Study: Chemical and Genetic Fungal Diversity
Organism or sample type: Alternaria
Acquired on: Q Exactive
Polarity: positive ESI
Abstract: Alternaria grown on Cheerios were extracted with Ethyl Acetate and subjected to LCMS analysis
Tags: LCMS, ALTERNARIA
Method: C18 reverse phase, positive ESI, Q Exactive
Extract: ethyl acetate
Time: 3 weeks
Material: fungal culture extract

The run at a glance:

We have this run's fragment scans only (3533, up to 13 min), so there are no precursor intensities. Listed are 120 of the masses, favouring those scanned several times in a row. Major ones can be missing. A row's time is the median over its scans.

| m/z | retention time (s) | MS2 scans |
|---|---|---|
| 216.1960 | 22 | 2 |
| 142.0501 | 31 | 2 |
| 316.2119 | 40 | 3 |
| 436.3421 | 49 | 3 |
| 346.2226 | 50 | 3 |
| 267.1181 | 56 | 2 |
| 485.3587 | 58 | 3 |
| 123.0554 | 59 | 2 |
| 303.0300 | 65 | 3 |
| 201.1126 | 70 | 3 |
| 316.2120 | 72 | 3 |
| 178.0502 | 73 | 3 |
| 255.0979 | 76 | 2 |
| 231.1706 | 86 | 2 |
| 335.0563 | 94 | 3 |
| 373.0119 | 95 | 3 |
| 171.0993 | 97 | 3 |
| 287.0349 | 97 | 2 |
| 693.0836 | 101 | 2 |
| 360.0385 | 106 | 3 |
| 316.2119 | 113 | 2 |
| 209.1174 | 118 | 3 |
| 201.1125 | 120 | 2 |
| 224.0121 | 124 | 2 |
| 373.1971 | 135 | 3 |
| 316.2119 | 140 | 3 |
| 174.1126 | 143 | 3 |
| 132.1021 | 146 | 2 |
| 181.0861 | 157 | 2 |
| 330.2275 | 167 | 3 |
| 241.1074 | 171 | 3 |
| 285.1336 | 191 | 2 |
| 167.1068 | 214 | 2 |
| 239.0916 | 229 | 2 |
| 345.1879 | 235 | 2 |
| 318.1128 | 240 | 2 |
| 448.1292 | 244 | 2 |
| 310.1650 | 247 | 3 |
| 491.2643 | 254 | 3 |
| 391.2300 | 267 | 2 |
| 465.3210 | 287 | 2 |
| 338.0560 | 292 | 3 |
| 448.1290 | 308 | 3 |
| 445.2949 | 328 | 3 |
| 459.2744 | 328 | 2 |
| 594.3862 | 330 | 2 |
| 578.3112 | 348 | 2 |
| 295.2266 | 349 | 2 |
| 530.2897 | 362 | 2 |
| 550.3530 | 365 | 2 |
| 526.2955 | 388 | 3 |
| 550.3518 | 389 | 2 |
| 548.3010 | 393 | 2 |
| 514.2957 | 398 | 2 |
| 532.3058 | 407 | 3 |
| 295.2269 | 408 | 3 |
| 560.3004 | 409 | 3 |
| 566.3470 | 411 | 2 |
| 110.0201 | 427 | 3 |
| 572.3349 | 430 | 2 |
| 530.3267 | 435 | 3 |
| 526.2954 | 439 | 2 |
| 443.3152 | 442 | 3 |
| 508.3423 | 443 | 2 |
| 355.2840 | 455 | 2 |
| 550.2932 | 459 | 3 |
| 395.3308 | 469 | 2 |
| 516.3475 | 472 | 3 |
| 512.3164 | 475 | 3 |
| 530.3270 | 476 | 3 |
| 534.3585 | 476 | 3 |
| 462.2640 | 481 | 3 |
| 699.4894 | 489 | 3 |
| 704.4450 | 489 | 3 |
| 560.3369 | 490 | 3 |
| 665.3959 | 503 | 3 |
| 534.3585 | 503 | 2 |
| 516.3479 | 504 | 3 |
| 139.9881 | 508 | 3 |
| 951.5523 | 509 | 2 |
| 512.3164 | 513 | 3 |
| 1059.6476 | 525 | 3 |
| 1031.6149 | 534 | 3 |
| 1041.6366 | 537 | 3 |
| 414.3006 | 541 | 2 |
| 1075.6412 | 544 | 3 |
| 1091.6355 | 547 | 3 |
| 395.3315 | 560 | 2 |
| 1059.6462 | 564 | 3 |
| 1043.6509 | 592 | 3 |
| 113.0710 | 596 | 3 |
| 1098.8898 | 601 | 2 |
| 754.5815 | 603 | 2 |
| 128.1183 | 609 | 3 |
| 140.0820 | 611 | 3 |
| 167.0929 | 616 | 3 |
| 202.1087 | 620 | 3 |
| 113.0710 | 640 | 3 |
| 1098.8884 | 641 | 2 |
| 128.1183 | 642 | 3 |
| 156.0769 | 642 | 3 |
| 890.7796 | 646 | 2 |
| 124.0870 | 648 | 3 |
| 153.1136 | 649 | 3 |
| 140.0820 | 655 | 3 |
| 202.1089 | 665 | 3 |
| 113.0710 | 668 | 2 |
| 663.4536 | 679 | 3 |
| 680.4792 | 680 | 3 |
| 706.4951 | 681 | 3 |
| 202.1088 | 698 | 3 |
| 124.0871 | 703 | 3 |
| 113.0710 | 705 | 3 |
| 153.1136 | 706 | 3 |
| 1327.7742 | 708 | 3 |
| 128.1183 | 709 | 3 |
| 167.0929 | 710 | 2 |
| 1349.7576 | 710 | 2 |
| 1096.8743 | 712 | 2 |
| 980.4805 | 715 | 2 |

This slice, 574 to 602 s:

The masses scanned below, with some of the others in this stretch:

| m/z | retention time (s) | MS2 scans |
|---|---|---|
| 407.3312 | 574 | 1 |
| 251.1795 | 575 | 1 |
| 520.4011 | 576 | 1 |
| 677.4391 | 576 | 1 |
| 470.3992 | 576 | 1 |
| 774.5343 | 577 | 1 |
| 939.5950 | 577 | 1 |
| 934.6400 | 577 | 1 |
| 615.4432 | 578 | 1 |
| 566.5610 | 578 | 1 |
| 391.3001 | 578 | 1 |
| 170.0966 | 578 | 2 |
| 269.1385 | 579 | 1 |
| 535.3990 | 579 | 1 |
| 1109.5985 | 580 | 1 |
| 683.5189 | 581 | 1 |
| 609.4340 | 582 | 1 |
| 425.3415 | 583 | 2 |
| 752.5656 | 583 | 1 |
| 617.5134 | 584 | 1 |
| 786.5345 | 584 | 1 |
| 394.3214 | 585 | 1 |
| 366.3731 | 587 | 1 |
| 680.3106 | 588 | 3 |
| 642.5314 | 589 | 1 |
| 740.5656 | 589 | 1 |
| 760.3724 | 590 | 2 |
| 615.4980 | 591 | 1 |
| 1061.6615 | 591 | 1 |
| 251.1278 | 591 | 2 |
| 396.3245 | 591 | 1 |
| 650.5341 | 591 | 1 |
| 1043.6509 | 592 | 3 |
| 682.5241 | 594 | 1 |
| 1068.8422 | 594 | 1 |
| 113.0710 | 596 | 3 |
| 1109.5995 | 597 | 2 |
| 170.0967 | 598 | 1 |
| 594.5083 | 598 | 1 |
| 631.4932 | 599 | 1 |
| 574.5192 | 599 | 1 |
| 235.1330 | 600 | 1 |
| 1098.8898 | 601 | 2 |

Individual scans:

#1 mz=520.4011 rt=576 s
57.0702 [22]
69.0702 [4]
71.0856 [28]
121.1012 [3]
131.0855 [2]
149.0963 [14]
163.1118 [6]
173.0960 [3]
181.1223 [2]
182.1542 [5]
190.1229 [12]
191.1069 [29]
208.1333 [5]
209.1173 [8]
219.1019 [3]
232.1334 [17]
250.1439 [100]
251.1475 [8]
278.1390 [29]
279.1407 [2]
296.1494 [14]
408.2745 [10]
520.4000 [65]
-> Best ion formula, uncertain: C31H54NO5+.
Annotated peaks: 57.0702 C4H9+; 71.0856 C5H11+; 149.0963 C10H13O+; 163.1118 C11H15O+; 182.1542 C11H20NO+; 190.1229 C12H16NO+; 191.1069 C12H15O2+; 208.1333 C12H18NO2+; 209.1173 C12H17O3+; 232.1334 C14H18NO2+; 250.1439 C14H20NO3+; 278.1390 C15H20NO4+; 296.1494 C15H22NO5+; 408.2745 C23H38NO5+; 520.4000 C31H54NO5+ precursor

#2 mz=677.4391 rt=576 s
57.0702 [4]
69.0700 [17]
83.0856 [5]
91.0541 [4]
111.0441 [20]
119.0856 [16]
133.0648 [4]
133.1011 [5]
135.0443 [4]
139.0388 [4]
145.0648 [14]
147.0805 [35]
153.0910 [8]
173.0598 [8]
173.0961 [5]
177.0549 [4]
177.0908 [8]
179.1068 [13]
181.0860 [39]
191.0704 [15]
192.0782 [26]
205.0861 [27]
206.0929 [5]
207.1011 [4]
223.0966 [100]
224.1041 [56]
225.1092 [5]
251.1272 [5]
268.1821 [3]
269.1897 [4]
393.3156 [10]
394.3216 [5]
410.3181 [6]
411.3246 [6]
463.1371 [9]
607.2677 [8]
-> Small ions: 119.0856 C9H11+, 111.0441 C6H7O2+, 83.0856 C6H11+, 69.0700 C5H9+. Candidate ion formulas, none certain: C42H61O7+ 0.11.

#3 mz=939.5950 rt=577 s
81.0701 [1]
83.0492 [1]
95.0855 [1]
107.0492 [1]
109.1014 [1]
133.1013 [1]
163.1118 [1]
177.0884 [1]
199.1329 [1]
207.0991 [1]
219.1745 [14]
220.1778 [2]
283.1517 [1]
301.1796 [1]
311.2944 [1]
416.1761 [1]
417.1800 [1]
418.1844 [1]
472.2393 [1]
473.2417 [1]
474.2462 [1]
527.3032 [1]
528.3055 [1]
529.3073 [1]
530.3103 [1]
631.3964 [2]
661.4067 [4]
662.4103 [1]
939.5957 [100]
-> Tentatively CC(C)(C)c1cc(CCC(=O)OCC(CO)(COC(=O)CCc2cc(C(C)(C)C)c(O)c(C(C)(C)C)c2)COC(=O)CCc2cc(C(C)(C)C)c(O)c(C(C)(C)C)c2)cc(C(C)(C)C)c1O (C56H84O10, [M+Na]+).
Possible structures for C56H84O10 [M+Na]+ (probability): CC(C)(C)c1cc(CCC(=O)OCC(CO)(COC(=O)CCc2cc(C(C)(C)C)c(O)c(C(C)(C)C)c2)COC(=O)CCc2cc(C(C)(C)C)c(O)c(C(C)(C)C)c2)cc(C(C)(C)C)c1O (56%); not listed (44%)
Annotated peaks: 83.0492 C5H7O+; 95.0855 C7H11+; 107.0492 C7H7O+; 133.1013 C10H13+; 163.1118 C11H15O+; 177.0884 C9H14NaO2+; 199.1329 C11H19O3+; 207.0991 C10H16NaO3+; 219.1745 C15H23O+; 283.1517 C13H24NaO5+; 301.1796 C19H25O3+; 311.2944 C20H39O2+; 529.3073 C36H42NaO2+; 631.3964 C38H56NaO6+; 661.4067 C39H58NaO7+; 939.5957 C56H84NaO10+ precursor

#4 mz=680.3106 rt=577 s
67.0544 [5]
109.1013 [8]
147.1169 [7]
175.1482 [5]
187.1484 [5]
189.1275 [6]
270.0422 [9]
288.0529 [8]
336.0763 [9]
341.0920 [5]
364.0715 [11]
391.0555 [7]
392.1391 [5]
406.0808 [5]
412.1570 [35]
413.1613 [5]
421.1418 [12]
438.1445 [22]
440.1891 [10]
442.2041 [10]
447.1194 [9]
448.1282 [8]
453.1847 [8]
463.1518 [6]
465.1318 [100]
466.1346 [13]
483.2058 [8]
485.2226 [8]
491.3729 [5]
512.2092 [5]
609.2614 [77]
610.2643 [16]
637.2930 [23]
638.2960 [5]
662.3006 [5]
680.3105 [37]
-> Small ions: 147.1169 C11H15+, 109.1013 C8H13+.

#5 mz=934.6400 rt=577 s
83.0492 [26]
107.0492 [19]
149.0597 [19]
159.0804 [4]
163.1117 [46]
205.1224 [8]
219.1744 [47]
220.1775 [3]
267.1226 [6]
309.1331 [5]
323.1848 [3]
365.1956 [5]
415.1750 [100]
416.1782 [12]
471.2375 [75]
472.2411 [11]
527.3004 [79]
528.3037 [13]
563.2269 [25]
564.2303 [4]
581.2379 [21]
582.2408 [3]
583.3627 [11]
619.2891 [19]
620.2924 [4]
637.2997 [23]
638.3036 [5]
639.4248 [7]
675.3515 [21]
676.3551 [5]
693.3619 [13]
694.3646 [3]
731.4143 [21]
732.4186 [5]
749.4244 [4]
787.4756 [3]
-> Comes out with scan 3, and together they fit one molecule, C56H84O10, as [M+Na]+ there and [M+NH4]+ here. [M+NH4]+ of C56H84O10, probably CC(C)(C)c1cc(CCC(=O)OCC(CO)(COC(=O)CCc2cc(C(C)(C)C)c(O)c(C(C)(C)C)c2)COC(=O)CCc2cc(C(C)(C)C)c(O)c(C(C)(C)C)c2)cc(C(C)(C)C)c1O.
Possible structures for C56H84O10 [M+NH4]+ (probability): CC(C)(C)c1cc(CCC(=O)OCC(CO)(COC(=O)CCc2cc(C(C)(C)C)c(O)c(C(C)(C)C)c2)COC(=O)CCc2cc(C(C)(C)C)c(O)c(C(C)(C)C)c2)cc(C(C)(C)C)c1O (75%); not listed (25%)
Annotated peaks: 83.0492 C5H7O+; 107.0492 C7H7O+ hydroxybenzyl; 149.0597 C9H9O2+; 159.0804 C11H11O+; 163.1117 C11H15O+; 205.1224 C13H17O2+; 219.1744 C15H23O+ from *Cc1cc(C(C)(C)C)c(O)c(C(C)(C)C)c1; 267.1226 C14H19O5+; 309.1331 C16H21O6+; 365.1956 C20H29O6+; 415.1750 C23H27O7+; 471.2375 C27H35O7+; 527.3004 C31H43O7+; 581.2379 C32H37O10+; 583.3627 C35H51O7+; 637.2997 C36H45O10+; 639.4248 C39H59O7+; 693.3619 C40H53O10+; 749.4244 C44H61O10+

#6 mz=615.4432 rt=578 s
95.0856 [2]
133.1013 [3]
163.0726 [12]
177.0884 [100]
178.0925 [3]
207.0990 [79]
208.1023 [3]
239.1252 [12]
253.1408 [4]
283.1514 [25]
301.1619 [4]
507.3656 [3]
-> Best ion formula, uncertain: C30H59N6O7+.
Annotated peaks: 163.0726 C6H7N6+; 177.0884 C7H9N6+; 207.0990 C8H11N6O+; 239.1252 C9H15N6O2+; 253.1408 C10H17N6O2+; 283.1514 C11H19N6O3+

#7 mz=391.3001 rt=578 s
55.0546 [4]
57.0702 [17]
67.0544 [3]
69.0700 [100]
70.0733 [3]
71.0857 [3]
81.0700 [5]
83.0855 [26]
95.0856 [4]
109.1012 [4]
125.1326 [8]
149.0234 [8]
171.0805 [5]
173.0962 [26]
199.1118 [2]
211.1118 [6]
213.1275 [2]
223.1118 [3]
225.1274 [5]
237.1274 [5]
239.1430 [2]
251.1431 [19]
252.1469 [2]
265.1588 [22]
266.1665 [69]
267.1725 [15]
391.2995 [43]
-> Best ion formula, uncertain: C28H39O+. This ion alone may not settle the call.
Annotated peaks: 55.0546 C4H7+; 57.0702 C4H9+; 69.0700 C5H9+; 81.0700 C6H9+; 83.0855 C6H11+; 125.1326 C9H17+; 171.0805 C12H11O+; 173.0962 C12H13O+; 211.1118 C15H15O+; 225.1274 C16H17O+; 237.1274 C17H17O+; 251.1431 C18H19O+; 265.1588 C19H21O+; 266.1665 C19H22O+•; 391.2995 C28H39O+ precursor

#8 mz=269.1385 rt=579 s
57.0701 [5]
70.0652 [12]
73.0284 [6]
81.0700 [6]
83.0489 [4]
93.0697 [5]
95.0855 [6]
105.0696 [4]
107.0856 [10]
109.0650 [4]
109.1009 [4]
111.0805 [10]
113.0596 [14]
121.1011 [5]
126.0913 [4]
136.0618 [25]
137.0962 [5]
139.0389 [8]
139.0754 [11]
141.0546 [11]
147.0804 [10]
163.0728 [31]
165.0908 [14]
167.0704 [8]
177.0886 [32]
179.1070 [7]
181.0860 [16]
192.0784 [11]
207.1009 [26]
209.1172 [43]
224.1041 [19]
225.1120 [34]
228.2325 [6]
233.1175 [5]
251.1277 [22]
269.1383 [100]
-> Losses from the precursor: H2O to 251.1277, 2 H2O to 233.1175, C2H4O2 to 209.1172, C6H10O5 to 107.0856. Small ions: 167.0704 C9H11O3+, 141.0546 C7H9O3+, 139.0389 C7H7O3+, 137.0962 C9H13O+, 126.0913 C7H12NO+, 113.0596 C6H9O2+, 111.0805 C7H11O+, 109.1009 C8H13+, 109.0650 C7H9O+, 107.0856 C8H11+, 105.0696 C8H9+, 95.0855 C7H11+, 93.0697 C7H9+, 83.0489 C5H7O+, 81.0700 C6H9+, 73.0284 C3H5O2+, 70.0652 C4H8N+, 57.0701 C4H9+. Often a marker: 70.0652 (proline immonium); isomers are possible.

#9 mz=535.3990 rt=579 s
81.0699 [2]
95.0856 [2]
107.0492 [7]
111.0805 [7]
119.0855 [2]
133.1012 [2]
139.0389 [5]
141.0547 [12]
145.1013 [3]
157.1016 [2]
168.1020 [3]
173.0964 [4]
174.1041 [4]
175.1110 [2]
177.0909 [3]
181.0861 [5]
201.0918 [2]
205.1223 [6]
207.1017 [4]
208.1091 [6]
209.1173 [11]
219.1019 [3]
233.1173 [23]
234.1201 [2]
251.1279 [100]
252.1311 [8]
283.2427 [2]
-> Best ion formula, uncertain: C32H55O6+.
Annotated peaks: 107.0492 C7H7O+; 111.0805 C7H11O+; 139.0389 C7H7O3+; 141.0547 C7H9O3+; 173.0964 C12H13O+; 181.0861 C10H13O3+; 205.1223 C13H17O2+; 209.1173 C12H17O3+; 233.1173 C14H17O3+; 251.1279 C14H19O4+

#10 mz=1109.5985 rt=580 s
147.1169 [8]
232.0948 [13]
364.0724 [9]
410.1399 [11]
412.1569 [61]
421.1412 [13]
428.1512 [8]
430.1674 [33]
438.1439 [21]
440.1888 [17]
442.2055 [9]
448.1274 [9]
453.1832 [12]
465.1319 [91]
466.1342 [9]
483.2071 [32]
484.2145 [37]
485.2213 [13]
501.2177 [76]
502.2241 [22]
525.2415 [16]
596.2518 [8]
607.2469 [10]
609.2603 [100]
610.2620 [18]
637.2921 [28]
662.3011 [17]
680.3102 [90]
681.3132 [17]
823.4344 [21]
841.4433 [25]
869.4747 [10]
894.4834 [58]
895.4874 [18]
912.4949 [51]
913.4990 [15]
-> Small ions: 147.1169 C11H15+.

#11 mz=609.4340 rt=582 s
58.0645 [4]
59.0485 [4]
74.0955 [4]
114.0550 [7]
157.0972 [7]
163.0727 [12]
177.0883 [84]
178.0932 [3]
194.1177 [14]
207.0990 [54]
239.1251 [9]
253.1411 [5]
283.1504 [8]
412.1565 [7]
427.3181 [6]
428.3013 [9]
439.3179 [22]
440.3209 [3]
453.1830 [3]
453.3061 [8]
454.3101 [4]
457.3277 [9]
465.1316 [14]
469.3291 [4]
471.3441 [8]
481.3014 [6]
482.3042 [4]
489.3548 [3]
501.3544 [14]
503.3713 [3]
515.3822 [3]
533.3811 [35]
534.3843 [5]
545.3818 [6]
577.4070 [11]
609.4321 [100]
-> Losses from the precursor: CH4O to 577.4070. Small ions: 157.0972 C7H13N2O2+, 114.0550 C5H8NO2+. Candidate ion formulas, none certain: C31H57N6O6+ 0.15.

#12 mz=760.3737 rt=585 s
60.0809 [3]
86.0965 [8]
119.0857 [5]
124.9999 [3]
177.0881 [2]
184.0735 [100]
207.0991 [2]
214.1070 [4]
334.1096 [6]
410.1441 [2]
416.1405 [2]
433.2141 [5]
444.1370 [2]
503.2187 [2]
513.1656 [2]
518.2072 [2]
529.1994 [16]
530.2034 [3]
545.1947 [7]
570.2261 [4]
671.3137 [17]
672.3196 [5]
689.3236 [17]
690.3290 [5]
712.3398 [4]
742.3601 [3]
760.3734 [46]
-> Small ions: 119.0857 C9H11+, 86.0965 C5H12N+.

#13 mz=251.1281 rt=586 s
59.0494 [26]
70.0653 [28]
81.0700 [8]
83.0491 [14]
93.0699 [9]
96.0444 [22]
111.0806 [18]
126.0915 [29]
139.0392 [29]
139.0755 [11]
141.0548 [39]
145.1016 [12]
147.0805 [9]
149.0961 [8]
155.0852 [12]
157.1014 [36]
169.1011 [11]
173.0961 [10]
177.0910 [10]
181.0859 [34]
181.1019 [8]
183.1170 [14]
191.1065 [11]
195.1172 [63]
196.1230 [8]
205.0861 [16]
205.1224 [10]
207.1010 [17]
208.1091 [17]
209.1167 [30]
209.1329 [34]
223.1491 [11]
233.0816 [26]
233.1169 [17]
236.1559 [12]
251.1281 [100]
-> Losses from the precursor: H2O to 233.1169, C2H2O to 209.1167, C2H6O to 205.0861, C2H4O2 to 191.1065. Small ions: 157.1014 C12H13+, 149.0961 C10H13O+, 145.1016 C11H13+, 141.0548 C7H9O3+, 139.0755 C8H11O2+, 139.0392 C7H7O3+, 126.0915 C7H12NO+, 111.0806 C7H11O+, 93.0699 C7H9+, 83.0491 C5H7O+, 81.0700 C6H9+, 70.0653 C4H8N+, 59.0494 C3H7O+. Often a marker: 70.0653 (proline immonium); isomers are possible.

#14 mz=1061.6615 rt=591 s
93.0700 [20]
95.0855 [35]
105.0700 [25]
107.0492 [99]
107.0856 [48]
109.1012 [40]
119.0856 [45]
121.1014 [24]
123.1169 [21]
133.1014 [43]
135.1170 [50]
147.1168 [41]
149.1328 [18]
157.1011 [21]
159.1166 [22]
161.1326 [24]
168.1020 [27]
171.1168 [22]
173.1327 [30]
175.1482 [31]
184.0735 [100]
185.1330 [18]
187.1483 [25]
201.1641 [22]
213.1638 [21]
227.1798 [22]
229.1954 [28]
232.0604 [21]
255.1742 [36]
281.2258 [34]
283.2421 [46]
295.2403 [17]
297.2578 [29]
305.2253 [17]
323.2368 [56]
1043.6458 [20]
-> Small ions: 173.1327 C13H17+, 171.1168 C13H15+, 161.1326 C12H17+, 159.1166 C12H15+, 157.1011 C12H13+, 149.1328 C11H17+, 147.1168 C11H15+, 135.1170 C10H15+, 133.1014 C10H13+, 123.1169 C9H15+, 119.0856 C9H11+, 109.1012 C8H13+, 107.0856 C8H11+, 107.0492 C7H7O+, 105.0700 C8H9+, 95.0855 C7H11+, 93.0700 C7H9+.

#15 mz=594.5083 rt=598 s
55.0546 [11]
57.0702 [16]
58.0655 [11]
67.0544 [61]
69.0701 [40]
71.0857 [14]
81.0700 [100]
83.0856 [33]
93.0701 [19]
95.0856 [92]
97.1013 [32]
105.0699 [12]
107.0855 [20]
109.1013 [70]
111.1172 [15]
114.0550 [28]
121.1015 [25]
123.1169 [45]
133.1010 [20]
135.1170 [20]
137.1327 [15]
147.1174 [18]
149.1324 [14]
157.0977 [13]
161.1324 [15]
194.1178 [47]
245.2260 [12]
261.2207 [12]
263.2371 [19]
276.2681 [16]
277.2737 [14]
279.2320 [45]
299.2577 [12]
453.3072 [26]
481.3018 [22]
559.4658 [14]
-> Best ion formula, uncertain: C36H68NO5+.
Annotated peaks: 55.0546 C4H7+; 57.0702 C4H9+; 67.0544 C5H7+; 69.0701 C5H9+; 71.0857 C5H11+; 81.0700 C6H9+; 83.0856 C6H11+; 93.0701 C7H9+; 95.0856 C7H11+; 97.1013 C7H13+; 105.0699 C8H9+; 107.0855 C8H11+; 109.1013 C8H13+; 111.1172 C8H15+; 123.1169 C9H15+; 133.1010 C10H13+; 135.1170 C10H15+; 137.1327 C10H17+; 147.1174 C11H15+; 149.1324 C11H17+; 161.1324 C12H17+; 194.1178 C11H16NO2+; 245.2260 C18H29+; 261.2207 C18H29O+; 263.2371 C18H31O+; 276.2681 C19H34N+; 279.2320 C18H31O2+; 299.2577 C18H35O3+

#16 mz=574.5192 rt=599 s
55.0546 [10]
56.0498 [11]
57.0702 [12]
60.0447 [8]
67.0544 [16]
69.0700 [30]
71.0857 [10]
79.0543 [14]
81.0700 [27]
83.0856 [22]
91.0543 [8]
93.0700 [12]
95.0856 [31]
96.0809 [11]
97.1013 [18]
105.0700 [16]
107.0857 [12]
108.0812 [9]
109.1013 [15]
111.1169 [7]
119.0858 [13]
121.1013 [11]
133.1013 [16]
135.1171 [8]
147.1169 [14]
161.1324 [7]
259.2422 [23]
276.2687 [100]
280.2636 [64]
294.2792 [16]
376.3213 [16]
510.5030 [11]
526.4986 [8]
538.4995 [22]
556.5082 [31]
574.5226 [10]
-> Probably Cer 37:4;O2, C37H67NO3, as [M+H]+.
Annotated peaks: 55.0546 C4H7+; 56.0498 C3H6N+; 57.0702 C4H9+; 60.0447 C2H6NO+; 67.0544 C5H7+; 69.0700 C5H9+; 71.0857 C5H11+; 79.0543 C6H7+; 81.0700 C6H9+; 83.0856 C6H11+; 91.0543 C7H7+; 93.0700 C7H9+; 95.0856 C7H11+; 96.0809 C6H10N+; 97.1013 C7H13+; 105.0700 C8H9+; 107.0857 C8H11+; 108.0812 C7H10N+; 109.1013 C8H13+; 111.1169 C8H15+; 119.0858 C9H11+; 133.1013 C10H13+; 135.1171 C10H15+; 147.1169 C11H15+; 161.1324 C12H17+; 259.2422 C19H31+; 276.2687 C19H34N+; 280.2636 C18H34NO+; 294.2792 C19H36NO+; 376.3213 C24H42NO2+; 510.5030 C36H64N+ loss of CH2O2 + H2O; 526.4986 C36H64NO+ loss of CH4O2; 538.4995 C37H64NO+ loss of 2 H2O; 556.5082 C37H66NO2+ loss of H2O; 574.5226 C37H68NO3+ precursor

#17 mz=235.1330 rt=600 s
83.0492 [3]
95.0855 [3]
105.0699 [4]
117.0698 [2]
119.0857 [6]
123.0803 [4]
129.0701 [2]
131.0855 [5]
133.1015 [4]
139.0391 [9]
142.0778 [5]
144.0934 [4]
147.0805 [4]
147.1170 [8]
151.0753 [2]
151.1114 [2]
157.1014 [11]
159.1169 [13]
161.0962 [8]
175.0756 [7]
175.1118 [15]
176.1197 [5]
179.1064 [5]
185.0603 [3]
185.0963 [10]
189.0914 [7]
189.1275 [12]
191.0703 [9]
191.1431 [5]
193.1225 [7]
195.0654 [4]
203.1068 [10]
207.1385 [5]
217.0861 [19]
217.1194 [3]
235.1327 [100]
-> C14H19O3+; most likely C14H18O3 as [M+H]+. No structure assigned.
Possible structures for C14H18O3 [M+H]+ (probability): Phomenin B, CC=C(C)C=C(C)c1cc(OC)c(C)c(=O)o1 (28%); CC=C(C)C=C(C)c1oc(=O)cc(OC)c1C (14%); CCC=C(C)C=Cc1cc(OC)c(C)c(=O)o1 (4%); not listed (54%)
Annotated peaks: 83.0492 C5H7O+; 95.0855 C7H11+; 105.0699 C8H9+; 117.0698 C9H9+; 119.0857 C9H11+; 123.0803 C8H11O+; 129.0701 C10H9+; 131.0855 C10H11+; 133.1015 C10H13+; 139.0391 C7H7O3+ loss of C7H12; 142.0778 C11H10+•; 144.0934 C11H12+•; 147.0805 C10H11O+ loss of C4H8O2; 147.1170 C11H15+ loss of C3H4O3; 151.0753 C9H11O2+ loss of C5H8O; 151.1114 C10H15O+ loss of C4H4O2; 157.1014 C12H13+ loss of C2H6O3; 159.1169 C12H15+ loss of C2H4O3; 161.0962 C11H13O+ loss of C3H6O2; 175.0756 C11H11O2+ loss of C3H8O; 175.1118 C12H15O+ loss of C2H4O2; 176.1197 C12H16O+•; 179.1064 C11H15O2+ loss of C3H4O; 185.0963 C13H13O+; 189.0914 C12H13O2+ loss of C2H6O; 189.1275 C13H17O+ loss of CH2O2; 191.0703 C11H11O3+ loss of C3H8; 191.1431 C13H19O+ loss of CO2; 193.1225 C12H17O2+ loss of C2H2O; 203.1068 C13H15O2+ loss of CH4O; 207.1385 C13H19O2+ loss of CO; 235.1327 C14H19O3+ precursor

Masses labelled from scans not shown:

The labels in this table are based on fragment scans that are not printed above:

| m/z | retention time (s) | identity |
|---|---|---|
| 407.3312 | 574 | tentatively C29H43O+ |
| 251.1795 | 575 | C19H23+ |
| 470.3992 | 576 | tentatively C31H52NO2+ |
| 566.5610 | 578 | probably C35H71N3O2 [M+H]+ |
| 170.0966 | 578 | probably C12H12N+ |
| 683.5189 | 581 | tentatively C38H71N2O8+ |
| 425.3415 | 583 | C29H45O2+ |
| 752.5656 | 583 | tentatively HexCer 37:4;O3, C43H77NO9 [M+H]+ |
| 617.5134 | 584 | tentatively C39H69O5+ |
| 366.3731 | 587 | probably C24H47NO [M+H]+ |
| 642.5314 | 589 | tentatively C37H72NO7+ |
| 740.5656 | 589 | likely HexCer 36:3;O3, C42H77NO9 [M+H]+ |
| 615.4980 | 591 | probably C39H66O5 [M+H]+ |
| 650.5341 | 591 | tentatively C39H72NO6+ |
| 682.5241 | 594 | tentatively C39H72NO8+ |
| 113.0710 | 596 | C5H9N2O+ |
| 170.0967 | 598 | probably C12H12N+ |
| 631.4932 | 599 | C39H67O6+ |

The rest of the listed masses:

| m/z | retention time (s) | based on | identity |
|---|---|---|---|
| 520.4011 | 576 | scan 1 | tentatively C31H54NO5+ |
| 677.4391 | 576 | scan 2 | no label |
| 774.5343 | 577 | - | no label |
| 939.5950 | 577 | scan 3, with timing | probably [M+Na]+ of the molecule that gives 934.6400 (C56H84O10), usually a lab contaminant |
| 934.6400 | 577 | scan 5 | likely CC(C)(C)c1cc(CCC(=O)OCC(CO)(COC(=O)CCc2cc(C(C)(C)C)c(O)c(C(C)(C)C)c2)COC(=O)CCc2cc(C(C)(C)C)c(O)c(C(C)(C)C)c2)cc(C(C)(C)C)c1O, C56H84O10 [M+NH4]+, usually a lab contaminant |
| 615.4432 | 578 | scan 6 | tentatively C30H59N6O7+ |
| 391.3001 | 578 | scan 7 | tentatively C28H39O+ |
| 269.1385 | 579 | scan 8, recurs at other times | no label (perhaps background, or a peak's tail) |
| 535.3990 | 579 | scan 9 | tentatively C32H55O6+ |
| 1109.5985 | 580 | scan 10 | no label |
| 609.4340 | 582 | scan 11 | no label |
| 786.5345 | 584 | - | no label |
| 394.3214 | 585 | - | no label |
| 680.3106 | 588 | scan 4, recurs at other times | no label (perhaps background, or a peak's tail) |
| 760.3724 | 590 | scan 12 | no label |
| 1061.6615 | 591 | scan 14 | no label |
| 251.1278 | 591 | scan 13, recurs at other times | no label (perhaps background, or a peak's tail) |
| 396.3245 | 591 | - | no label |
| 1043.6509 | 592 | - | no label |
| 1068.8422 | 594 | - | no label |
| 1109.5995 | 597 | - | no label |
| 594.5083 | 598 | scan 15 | tentatively C36H68NO5+ |
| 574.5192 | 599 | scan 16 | likely Cer 37:4;O2, C37H67NO3 [M+H]+ |
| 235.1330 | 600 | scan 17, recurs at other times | probably C14H18O3 [M+H]+ (perhaps background, or a peak's tail) |
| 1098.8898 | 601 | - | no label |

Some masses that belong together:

- At 577 s, 2 masses probably come from one molecule, likely CC(C)(C)c1cc(CCC(=O)OCC(CO)(COC(=O)CCc2cc(C(C)(C)C)c(O)c(C(C)(C)C)c2)COC(=O)CCc2cc(C(C)(C)C)c(O)c(C(C)(C)C)c2)cc(C(C)(C)C)c1O (C56H84O10), usually a lab contaminant: 934.6400 [M+NH4]+ and 939.5950 [M+Na]+.